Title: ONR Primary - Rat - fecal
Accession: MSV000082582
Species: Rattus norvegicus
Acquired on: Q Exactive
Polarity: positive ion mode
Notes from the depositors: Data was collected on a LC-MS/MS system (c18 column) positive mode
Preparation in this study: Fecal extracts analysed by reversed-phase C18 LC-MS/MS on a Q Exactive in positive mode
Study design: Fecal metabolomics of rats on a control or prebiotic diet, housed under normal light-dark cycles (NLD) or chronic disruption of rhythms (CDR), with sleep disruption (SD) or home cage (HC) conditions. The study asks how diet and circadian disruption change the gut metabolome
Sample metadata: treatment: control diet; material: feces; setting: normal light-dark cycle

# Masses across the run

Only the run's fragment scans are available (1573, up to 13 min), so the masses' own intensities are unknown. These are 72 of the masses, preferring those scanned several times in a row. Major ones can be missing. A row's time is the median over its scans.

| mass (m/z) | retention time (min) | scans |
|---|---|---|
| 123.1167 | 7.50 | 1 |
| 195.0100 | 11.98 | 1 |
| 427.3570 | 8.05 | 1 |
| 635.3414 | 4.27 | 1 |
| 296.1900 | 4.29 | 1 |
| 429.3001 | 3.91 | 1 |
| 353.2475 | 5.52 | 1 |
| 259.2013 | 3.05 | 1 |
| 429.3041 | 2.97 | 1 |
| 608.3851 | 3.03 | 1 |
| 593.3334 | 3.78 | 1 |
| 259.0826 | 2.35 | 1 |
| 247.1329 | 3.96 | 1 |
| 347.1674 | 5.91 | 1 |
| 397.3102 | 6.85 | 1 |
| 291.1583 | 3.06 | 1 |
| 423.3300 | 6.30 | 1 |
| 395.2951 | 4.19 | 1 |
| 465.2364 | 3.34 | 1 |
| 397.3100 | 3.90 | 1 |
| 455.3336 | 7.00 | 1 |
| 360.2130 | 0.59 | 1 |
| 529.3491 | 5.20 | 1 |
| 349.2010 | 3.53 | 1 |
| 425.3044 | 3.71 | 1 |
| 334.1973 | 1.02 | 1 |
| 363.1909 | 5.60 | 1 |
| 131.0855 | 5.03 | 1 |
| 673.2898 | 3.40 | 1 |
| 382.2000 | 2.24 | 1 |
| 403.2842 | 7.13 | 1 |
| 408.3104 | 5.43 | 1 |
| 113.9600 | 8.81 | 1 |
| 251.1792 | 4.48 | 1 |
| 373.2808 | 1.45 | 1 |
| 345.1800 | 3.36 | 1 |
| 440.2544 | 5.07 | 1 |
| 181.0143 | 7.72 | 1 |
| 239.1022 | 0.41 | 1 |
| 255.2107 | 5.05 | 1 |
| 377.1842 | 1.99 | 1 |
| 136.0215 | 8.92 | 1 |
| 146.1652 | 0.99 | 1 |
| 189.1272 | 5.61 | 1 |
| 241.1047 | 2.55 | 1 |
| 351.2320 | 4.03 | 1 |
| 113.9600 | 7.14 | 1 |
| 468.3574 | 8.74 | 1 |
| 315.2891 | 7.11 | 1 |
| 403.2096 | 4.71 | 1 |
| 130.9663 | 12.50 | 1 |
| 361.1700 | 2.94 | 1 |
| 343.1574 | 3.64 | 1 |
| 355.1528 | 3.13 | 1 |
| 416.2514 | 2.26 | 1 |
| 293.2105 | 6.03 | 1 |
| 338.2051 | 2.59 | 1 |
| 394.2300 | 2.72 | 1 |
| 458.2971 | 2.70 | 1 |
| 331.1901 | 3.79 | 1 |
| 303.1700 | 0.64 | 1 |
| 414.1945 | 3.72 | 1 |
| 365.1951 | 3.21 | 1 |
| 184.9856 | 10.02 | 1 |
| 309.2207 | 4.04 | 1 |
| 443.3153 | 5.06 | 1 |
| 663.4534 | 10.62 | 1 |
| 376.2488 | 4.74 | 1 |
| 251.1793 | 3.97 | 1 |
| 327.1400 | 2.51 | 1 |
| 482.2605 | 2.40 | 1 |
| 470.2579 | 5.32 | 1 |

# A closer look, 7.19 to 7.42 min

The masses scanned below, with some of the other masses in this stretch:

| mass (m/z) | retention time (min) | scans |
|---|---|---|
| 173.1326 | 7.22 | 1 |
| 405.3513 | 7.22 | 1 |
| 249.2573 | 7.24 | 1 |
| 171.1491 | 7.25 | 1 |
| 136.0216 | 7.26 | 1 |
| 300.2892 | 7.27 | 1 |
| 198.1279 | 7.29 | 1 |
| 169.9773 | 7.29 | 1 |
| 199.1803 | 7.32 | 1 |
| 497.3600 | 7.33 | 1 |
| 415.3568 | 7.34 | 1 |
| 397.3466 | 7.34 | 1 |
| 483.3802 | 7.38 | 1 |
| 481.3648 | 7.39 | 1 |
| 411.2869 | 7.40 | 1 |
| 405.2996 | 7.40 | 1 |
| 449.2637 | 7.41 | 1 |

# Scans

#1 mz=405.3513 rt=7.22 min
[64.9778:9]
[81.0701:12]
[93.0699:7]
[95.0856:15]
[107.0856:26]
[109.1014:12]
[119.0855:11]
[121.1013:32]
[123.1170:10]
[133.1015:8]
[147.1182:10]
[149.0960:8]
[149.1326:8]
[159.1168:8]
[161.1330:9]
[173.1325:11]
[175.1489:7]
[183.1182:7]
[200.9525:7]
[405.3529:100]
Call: Tentative composition C30H45+. Confidence 0.68.
Assigned peaks: 405.3529 = C30H45+ precursor; 175.1489 = C13H19+; 173.1325 = C13H17+; 161.1330 = C12H17+; 159.1168 = C12H15+; 149.1326 = C11H17+; 133.1015 = C10H13+; 123.1170 = C9H15+; 121.1013 = C9H13+; 119.0855 = C9H11+; 109.1014 = C8H13+; 107.0856 = C8H11+; 95.0856 = C7H11+; 93.0699 = C7H9+; 81.0701 = C6H9+

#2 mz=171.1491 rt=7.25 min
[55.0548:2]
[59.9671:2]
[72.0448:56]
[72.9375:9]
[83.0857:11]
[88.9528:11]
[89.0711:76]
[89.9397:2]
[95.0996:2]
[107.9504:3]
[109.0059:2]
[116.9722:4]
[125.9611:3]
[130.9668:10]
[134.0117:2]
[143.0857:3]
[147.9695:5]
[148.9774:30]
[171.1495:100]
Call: [M+H]+ of C9H18N2O; best candidate, uncertain: 3-Cyclohexyl-1,1-dimethylurea, CN(C)C(=O)NC1CCCCC1. Confidence 0.58.
Ranked candidates for C9H18N2O [M+H]+: 3-Cyclohexyl-1,1-dimethylurea, CN(C)C(=O)NC1CCCCC1 58%; none of these 42%
Assigned peaks: 171.1495 = C9H19N2O+ precursor; 89.0711 = C3H9N2O+ loss of C6H10; 83.0857 = C6H11+ loss of C3H8N2O; 72.0448 = C3H6NO+ loss of C6H13N

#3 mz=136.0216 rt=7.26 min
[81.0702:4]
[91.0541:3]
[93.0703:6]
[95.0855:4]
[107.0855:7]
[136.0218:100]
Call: Tentative composition C7H6NS+.

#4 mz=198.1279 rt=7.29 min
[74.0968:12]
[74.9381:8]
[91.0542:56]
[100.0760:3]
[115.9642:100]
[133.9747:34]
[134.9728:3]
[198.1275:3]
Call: The ion is C14H16N+. Much of the strong signal is not assigned to this ion.

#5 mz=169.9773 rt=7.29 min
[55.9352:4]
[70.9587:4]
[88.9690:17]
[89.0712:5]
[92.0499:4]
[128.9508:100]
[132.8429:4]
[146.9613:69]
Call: Likely inorganic or metal-containing ion. Confidence 0.80.

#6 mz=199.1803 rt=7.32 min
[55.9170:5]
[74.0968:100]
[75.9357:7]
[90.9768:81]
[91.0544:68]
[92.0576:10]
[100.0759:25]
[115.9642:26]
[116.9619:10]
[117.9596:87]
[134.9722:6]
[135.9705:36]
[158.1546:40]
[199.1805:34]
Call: Tentative composition C11H23N2O+.

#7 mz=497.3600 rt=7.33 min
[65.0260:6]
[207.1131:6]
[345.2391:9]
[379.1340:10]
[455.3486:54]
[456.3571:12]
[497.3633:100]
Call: Tentative composition C30H50NaO4+. Confidence 0.68.
Ranked candidates for C30H50O4 [M+Na]+: CC(C)=CCCC(C)=CC(O)CC(C)=CCCC1(C)C(CCCO)C(=C(C)C=O)CCC1(C)O 19%; Bryodulcosigenin, CC(CCC(O)C(C)(C)O)C1CCC2(C)C3CC=C4C(CCC(O)C4(C)C)C3(C)C(=O)CC12C 11%; none of these 70%
Assigned peaks: 497.3633 = C30H50NaO4+ precursor; 456.3571 = C28H49NaO3+•; 455.3486 = C28H48NaO3+ loss of C2H2O; 345.2391 = C20H34NaO3+

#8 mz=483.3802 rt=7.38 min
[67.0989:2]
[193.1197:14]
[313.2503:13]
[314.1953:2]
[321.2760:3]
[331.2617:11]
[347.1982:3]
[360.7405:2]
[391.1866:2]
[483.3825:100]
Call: Tentative composition C30H52NaO3+. A better scan would help confirm this. Confidence 0.69.
Assigned peaks: 483.3825 = C30H52NaO3+ precursor; 331.2617 = C20H36NaO2+; 321.2760 = C19H38NaO2+; 313.2503 = C20H34NaO+; 193.1197 = C10H18NaO2+

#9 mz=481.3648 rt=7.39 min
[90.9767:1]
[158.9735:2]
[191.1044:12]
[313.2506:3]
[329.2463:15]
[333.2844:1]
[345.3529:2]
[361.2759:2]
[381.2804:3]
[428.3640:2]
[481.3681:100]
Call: Tentative composition C30H50NaO3+. Confidence 0.64. Likely class: Prenol lipids.
Assigned peaks: 481.3681 = C30H50NaO3+ precursor; 345.3529 = C25H45+; 329.2463 = C20H34NaO2+; 313.2506 = C20H34NaO+; 191.1044 = C10H16NaO2+

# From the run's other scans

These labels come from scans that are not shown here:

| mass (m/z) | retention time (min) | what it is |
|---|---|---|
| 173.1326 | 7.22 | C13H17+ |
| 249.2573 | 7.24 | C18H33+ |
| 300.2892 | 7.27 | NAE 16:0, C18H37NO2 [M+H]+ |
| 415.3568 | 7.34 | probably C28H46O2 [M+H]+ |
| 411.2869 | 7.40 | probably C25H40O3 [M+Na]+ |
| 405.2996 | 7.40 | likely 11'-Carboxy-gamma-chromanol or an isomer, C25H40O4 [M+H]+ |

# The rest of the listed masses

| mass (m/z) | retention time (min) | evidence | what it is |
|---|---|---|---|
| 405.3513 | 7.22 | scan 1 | tentatively C30H45+ |
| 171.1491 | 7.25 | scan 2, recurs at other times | tentatively 3-Cyclohexyl-1,1-dimethylurea, C9H18N2O [M+H]+ (perhaps background, or a peak's tail) |
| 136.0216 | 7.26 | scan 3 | tentatively C7H6NS+ |
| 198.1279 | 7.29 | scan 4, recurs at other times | probably C14H16N+ (the spectrum may be mixed) (perhaps background, or a peak's tail) |
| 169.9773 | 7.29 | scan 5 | probably an inorganic or metal-containing ion |
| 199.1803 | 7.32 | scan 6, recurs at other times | tentatively C11H23N2O+ (perhaps background, or a peak's tail) |
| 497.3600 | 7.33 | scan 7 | tentatively C30H50NaO4+ |
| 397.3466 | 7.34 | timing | probably [M+H-H2O]+ of the molecule that gives 415.3568 (C28H46O2) |
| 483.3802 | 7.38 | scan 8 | tentatively C30H52NaO3+ |
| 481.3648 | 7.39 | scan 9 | tentatively C30H50NaO3+ |
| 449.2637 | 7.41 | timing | probably [M+2Na-H]+ of the molecule that gives 405.2996 (likely 11'-Carboxy-gamma-chromanol or an isomer) |

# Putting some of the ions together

- At 7.34 min, 2 masses probably come from one molecule, C28H46O2: 415.3568 [M+H]+ and 397.3466 [M+H-H2O]+.
- At 7.40 min, 2 masses probably come from one molecule, likely 11'-Carboxy-gamma-chromanol or an isomer (C25H40O4): 405.2996 [M+H]+ and 449.2637 [M+2Na-H]+.